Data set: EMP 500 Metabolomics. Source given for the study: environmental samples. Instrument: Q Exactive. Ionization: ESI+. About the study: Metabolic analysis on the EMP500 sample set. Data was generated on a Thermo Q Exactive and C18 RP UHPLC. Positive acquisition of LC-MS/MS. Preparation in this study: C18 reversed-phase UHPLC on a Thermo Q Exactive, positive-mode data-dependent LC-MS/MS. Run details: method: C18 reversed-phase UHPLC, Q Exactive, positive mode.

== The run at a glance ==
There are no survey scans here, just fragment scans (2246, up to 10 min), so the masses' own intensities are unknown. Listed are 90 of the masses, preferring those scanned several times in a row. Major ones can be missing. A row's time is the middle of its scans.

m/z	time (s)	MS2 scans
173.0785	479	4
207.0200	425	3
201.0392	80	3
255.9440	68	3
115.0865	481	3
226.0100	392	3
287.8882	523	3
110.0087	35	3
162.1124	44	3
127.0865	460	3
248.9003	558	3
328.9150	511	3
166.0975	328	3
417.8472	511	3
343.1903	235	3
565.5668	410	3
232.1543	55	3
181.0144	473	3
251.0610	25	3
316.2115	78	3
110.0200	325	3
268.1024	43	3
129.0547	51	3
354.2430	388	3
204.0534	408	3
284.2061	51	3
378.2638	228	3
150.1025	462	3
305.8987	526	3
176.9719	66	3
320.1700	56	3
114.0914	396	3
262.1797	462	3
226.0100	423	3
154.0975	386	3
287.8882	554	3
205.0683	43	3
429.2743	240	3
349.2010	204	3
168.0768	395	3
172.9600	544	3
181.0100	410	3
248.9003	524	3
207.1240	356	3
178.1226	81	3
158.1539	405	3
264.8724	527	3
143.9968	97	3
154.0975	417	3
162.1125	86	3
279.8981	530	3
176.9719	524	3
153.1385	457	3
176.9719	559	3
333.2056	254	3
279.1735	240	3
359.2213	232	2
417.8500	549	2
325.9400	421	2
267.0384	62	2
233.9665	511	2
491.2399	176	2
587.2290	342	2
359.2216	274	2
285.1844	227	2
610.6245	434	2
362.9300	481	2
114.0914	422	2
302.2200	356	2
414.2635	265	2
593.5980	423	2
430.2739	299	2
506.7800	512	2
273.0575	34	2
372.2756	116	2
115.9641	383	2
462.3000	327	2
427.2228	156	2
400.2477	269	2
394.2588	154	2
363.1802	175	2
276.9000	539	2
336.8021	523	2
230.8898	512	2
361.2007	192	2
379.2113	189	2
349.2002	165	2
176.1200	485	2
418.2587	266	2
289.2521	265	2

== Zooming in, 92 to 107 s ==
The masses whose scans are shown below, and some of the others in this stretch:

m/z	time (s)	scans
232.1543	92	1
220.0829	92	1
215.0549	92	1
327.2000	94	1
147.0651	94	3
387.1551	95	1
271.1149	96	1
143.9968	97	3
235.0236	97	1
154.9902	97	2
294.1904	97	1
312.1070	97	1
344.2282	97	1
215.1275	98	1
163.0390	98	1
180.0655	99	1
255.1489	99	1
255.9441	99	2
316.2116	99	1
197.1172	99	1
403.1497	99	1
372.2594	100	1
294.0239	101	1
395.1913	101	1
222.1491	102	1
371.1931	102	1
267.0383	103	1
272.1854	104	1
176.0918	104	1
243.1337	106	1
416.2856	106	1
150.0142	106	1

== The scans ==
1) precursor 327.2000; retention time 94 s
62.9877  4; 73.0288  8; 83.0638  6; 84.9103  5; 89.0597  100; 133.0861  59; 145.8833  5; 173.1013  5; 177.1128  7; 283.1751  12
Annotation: [M+H]+ of C14H30O8, probably heptaethylene glycol, OCCOCCOCCOCCOCCOCCOCCO. Likely class: Organooxygen compounds.
Structure candidates for C14H30O8 [M+H]+, most likely first: 0.73 heptaethylene glycol, OCCOCCOCCOCCOCCOCCOCCO | 0.27 none of these
Peak formulas, by exact mass: 73.0288 = C3H5O2+ | 89.0597 = C4H9O2+ (*CCOCCO) | 133.0861 = C6H13O3+ (*CCOCCOCCO) | 177.1128 = C8H17O4+ (*CCOCCOCCOCCO) | 283.1751 = C12H27O7+ (C2H4O lost)

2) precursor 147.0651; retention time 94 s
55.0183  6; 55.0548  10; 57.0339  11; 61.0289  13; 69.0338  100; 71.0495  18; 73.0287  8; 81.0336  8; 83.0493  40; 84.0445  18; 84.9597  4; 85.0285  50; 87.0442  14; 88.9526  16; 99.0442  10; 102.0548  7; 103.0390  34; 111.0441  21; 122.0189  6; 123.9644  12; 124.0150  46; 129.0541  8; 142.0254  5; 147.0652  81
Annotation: The ion is C6H11O4+. May be an in-source fragment.
Peak formulas, by exact mass: 55.0183 = C3H3O+ (C3H8O3 lost) | 55.0548 = C4H7+ (C2H4O4 lost) | 57.0339 = C3H5O+ (C3H6O3 lost) | 61.0289 = C2H5O2+ (C4H6O2 lost) | 69.0338 = C4H5O+ (C2H6O3 lost) | 71.0495 = C4H7O+ (C2H4O3 lost) | 73.0287 = C3H5O2+ (C3H6O2 lost) | 81.0336 = C5H5O+ | 83.0493 = C5H7O+ (CH2O2 + H2O lost) | 85.0285 = C4H5O2+ (C2H6O2 lost) | 87.0442 = C4H7O2+ (C2H4O2 lost) | 99.0442 = C5H7O2+ (CH4O2 lost) | 103.0390 = C4H7O3+ (C2H4O lost) | 111.0441 = C6H7O2+ (2 H2O lost) | 129.0541 = C6H9O3+ (H2O lost) | 147.0652 = C6H11O4+ (precursor)

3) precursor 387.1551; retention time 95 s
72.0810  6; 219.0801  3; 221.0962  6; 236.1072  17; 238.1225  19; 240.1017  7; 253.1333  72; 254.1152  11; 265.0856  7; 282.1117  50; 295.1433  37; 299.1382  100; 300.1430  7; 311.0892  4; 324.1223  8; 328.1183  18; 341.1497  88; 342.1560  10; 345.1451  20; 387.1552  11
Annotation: C20H23N2O6+; most likely C20H22N2O6 as [M+H]+. No structure assigned. Likely class: Carboxylic acids and derivatives.
Peak formulas, by exact mass: 72.0810 = C4H10N+ | 221.0962 = C16H13O+ | 236.1072 = C16H14NO+ | 238.1225 = C16H16NO+ | 240.1017 = C15H14NO2+ | 253.1333 = C16H17N2O+ | 254.1152 = C13H18O5+• | 265.0856 = C17H13O3+ | 282.1117 = C17H16NO3+ | 295.1433 = C18H19N2O2+ (C2H4O4 lost) | 299.1382 = C17H19N2O3+ (C3H4O3 lost) | 324.1223 = C19H18NO4+ (CH5NO2 lost) | 328.1183 = C18H18NO5+ (C2H5NO lost) | 341.1497 = C19H21N2O4+ (CH2O2 lost) | 342.1560 = C19H22N2O4+• | 345.1451 = C18H21N2O5+ (C2H2O lost) | 387.1552 = C20H23N2O6+ (precursor)

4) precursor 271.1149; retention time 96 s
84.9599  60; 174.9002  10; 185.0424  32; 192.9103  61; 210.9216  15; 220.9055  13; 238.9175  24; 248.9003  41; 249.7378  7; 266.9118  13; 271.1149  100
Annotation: Reads as inorganic or metal-containing ion.

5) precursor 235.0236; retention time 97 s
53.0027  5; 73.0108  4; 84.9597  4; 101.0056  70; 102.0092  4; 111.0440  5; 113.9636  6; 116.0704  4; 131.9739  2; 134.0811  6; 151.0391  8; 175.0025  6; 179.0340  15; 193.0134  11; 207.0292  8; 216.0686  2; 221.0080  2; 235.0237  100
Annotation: Best ion formula, uncertain: C11H7O6+. A better scan would help confirm this.

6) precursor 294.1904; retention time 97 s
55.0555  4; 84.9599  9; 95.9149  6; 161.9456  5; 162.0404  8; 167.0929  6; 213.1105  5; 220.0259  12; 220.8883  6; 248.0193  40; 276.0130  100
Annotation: The ion is C13H28NO6+. A better scan would help confirm this. Much of the strong signal is not assigned to this ion.

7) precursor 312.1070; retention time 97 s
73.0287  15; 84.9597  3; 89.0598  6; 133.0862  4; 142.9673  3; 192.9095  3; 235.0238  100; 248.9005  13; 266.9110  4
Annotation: Best ion formula, uncertain: C14H18NO7+.
Peak formulas, by exact mass: 73.0287 = C3H5O2+ | 89.0598 = C4H9O2+ | 235.0238 = C11H7O6+

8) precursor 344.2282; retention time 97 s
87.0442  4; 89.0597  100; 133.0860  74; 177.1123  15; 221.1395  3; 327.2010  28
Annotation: Best structure, with high confidence: heptaethylene glycol, OCCOCCOCCOCCOCCOCCOCCO (C14H30O8, [M+NH4]+). Likely class: Organooxygen compounds.
Structure candidates for C14H30O8 [M+NH4]+, most likely first: 0.96 heptaethylene glycol, OCCOCCOCCOCCOCCOCCOCCO | 0.04 none of these
Peak formulas, by exact mass: 89.0597 = C4H9O2+ (*CCOCCO) | 133.0860 = C6H13O3+ (*CCOCCOCCO) | 177.1123 = C8H17O4+ (*CCOCCOCCOCCO) | 327.2010 = C14H31O8+ (NH3 lost)

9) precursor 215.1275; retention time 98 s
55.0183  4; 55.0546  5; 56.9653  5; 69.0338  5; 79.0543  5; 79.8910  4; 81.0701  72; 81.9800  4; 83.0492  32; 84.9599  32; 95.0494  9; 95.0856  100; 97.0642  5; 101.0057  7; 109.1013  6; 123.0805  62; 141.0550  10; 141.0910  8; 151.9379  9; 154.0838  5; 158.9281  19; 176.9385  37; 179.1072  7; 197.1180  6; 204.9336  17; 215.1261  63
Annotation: Candidate ion formulas, none certain: C11H19O4+ 0.82. Assuming C11H19O4+: fragments: 197.1180 C11H17O3+, 179.1072 C11H15O2+, 141.0910 C8H13O2+, 141.0550 C7H9O3+, 123.0805 C8H11O+, 109.1013 C8H13+, 97.0642 C6H9O+, 95.0856 C7H11+, 95.0494 C6H7O+, 83.0492 C5H7O+, 81.0701 C6H9+, 79.0543 C6H7+, 69.0338 C4H5O+, 55.0546 C4H7+.

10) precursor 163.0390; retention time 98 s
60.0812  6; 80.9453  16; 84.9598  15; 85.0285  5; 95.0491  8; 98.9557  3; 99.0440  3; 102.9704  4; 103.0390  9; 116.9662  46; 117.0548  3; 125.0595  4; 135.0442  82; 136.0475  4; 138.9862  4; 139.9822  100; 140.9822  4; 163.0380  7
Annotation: Best ion formula, uncertain: C9H7O3+. Much of the strong signal is not assigned to this ion.

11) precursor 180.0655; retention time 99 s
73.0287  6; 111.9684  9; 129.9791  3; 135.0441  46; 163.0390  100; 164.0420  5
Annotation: The ion is C9H10NO3+.
Peak formulas, by exact mass: 73.0287 = C3H5O2+ | 135.0441 = C8H7O2+ (CH3NO lost) | 163.0390 = C9H7O3+ (NH3 lost)

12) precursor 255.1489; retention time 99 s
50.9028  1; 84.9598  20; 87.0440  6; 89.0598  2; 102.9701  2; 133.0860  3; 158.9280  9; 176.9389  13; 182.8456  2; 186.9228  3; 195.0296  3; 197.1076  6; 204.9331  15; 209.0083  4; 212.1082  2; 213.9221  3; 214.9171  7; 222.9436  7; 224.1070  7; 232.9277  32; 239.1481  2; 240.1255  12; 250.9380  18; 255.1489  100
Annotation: Neutral losses: CH5N to 224.1070. Fragments with one fitting formula: 133.0860 C6H13O3+, 89.0598 C4H9O2+.

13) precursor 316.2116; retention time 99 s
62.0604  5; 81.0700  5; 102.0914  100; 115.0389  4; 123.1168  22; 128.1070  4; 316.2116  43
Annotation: C16H30NO5+; most likely C16H29NO5 as [M+H]+. No structure assigned. Likely class: Fatty Acyls.
Structure candidates for C16H29NO5 [M+H]+, most likely first: 0.11 COC(=O)CCC(=O)OCCN1C(C)(C)CC(O)CC1(C)C | 0.03 CC1(C)CC(OC(=O)CCCC(=O)O)CC(C)(C)N1CCO (in silico) | 0.03 COC(=O)CCC(=O)OC1CC(C)(C)N(CCO)C(C)(C)C1 (in silico) | 0.83 none of these
Peak formulas, by exact mass: 62.0604 = C2H8NO+ | 81.0700 = C6H9+ | 102.0914 = C5H12NO+ | 123.1168 = C9H15+ | 316.2116 = C16H30NO5+ (precursor)

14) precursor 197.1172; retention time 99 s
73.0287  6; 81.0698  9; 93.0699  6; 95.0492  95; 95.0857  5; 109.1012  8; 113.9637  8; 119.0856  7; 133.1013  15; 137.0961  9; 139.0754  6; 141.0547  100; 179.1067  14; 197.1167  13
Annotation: The ion is C11H17O3+.
Peak formulas, by exact mass: 73.0287 = C3H5O2+ | 81.0698 = C6H9+ | 93.0699 = C7H9+ | 95.0492 = C6H7O+ | 95.0857 = C7H11+ | 109.1012 = C8H13+ (C3H4O3 lost) | 119.0856 = C9H11+ (C2H6O3 lost) | 133.1013 = C10H13+ (CH2O2 + H2O lost) | 137.0961 = C9H13O+ (C2H4O2 lost) | 139.0754 = C8H11O2+ (C3H6O lost) | 141.0547 = C7H9O3+ (C4H8 lost) | 179.1067 = C11H15O2+ (H2O lost) | 197.1167 = C11H17O3+ (precursor)

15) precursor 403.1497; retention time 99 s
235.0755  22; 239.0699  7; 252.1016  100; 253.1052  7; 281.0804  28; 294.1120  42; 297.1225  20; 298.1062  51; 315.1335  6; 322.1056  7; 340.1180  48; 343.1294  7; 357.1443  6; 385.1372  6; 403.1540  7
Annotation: Best ion formula, uncertain: C20H23N2O7+.
Structure candidates for C20H22N2O7 [M+H]+, most likely first: 0.12 CC(=O)NC(Cc1ccc(O)c(-c2cc(CC(N)C(=O)O)ccc2O)c1)C(=O)O (in silico) | 0.88 none of these
Peak formulas, by exact mass: 235.0755 = C16H11O2+ | 239.0699 = C15H11O3+ | 252.1016 = C16H14NO2+ | 281.0804 = C17H13O4+ | 294.1120 = C18H16NO3+ | 297.1225 = C17H17N2O3+ | 298.1062 = C17H16NO4+ | 315.1335 = C17H19N2O4+ (C3H4O3 lost) | 340.1180 = C19H18NO5+ (CH5NO2 lost) | 343.1294 = C18H19N2O5+ (C2H4O2 lost) | 357.1443 = C19H21N2O5+ (CH2O2 lost) | 403.1540 = C20H23N2O7+ (precursor)

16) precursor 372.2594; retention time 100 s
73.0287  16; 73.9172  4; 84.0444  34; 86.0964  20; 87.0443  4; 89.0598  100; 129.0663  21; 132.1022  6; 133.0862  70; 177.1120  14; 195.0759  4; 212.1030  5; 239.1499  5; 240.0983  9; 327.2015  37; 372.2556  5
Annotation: Best ion formula, uncertain: C16H38NO8+. Likely class: Organooxygen compounds.
Peak formulas, by exact mass: 73.0287 = C3H5O2+ | 89.0598 = C4H9O2+ | 133.0862 = C6H13O3+ | 177.1120 = C8H17O4+ | 239.1499 = C10H23O6+ | 327.2015 = C14H31O8+ (C2H7N lost) | 372.2556 = C16H38NO8+ (precursor)

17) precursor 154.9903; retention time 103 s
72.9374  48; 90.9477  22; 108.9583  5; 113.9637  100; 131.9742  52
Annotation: Reads as inorganic or metal-containing ion.

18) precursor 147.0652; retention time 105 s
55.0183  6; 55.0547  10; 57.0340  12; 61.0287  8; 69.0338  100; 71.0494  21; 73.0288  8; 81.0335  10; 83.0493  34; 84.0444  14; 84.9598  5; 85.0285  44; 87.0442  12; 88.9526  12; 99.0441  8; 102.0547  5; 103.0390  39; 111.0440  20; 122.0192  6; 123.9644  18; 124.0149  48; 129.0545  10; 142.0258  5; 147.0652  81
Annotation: The ion is C6H11O4+. May be an in-source fragment.
Peak formulas, by exact mass: 55.0183 = C3H3O+ (C3H8O3 lost) | 55.0547 = C4H7+ (C2H4O4 lost) | 57.0340 = C3H5O+ (C3H6O3 lost) | 61.0287 = C2H5O2+ (C4H6O2 lost) | 69.0338 = C4H5O+ (C2H6O3 lost) | 71.0494 = C4H7O+ (C2H4O3 lost) | 73.0288 = C3H5O2+ (C3H6O2 lost) | 81.0335 = C5H5O+ | 83.0493 = C5H7O+ (CH2O2 + H2O lost) | 85.0285 = C4H5O2+ (C2H6O2 lost) | 87.0442 = C4H7O2+ (C2H4O2 lost) | 99.0441 = C5H7O2+ (CH4O2 lost) | 103.0390 = C4H7O3+ (C2H4O lost) | 111.0440 = C6H7O2+ (2 H2O lost) | 129.0545 = C6H9O3+ (H2O lost) | 147.0652 = C6H11O4+ (precursor)

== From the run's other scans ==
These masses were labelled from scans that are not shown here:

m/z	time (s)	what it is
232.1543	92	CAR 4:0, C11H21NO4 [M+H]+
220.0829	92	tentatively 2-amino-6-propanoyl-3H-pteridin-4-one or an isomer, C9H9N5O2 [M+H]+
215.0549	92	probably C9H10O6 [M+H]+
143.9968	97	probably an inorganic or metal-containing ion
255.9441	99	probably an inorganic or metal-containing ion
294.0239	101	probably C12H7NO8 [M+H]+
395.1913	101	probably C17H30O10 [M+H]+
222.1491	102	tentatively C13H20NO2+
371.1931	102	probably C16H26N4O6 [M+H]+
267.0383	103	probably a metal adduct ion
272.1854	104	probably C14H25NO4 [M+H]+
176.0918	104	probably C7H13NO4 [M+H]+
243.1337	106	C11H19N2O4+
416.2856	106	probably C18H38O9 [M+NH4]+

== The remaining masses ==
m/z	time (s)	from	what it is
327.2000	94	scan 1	likely heptaethylene glycol, C14H30O8 [M+H]+, usually a lab contaminant
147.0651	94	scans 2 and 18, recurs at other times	C6H11O4+ (perhaps background, or a peak's tail)
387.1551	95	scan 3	probably C20H22N2O6 [M+H]+
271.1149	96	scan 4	probably an inorganic or metal-containing ion
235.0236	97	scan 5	tentatively C11H7O6+
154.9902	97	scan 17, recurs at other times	probably an inorganic or metal-containing ion (perhaps background, or a peak's tail)
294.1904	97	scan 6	probably C13H28NO6+ (the spectrum may be mixed)
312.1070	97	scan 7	tentatively C14H18NO7+
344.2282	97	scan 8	heptaethylene glycol, C14H30O8 [M+NH4]+, usually a lab contaminant
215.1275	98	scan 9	not assigned
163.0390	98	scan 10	tentatively C9H7O3+ (the spectrum may be mixed)
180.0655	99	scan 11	C9H10NO3+
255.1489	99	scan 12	not assigned
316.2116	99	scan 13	probably C16H29NO5 [M+H]+
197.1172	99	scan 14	C11H17O3+
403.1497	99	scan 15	tentatively C20H23N2O7+
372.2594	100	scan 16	tentatively C16H38NO8+
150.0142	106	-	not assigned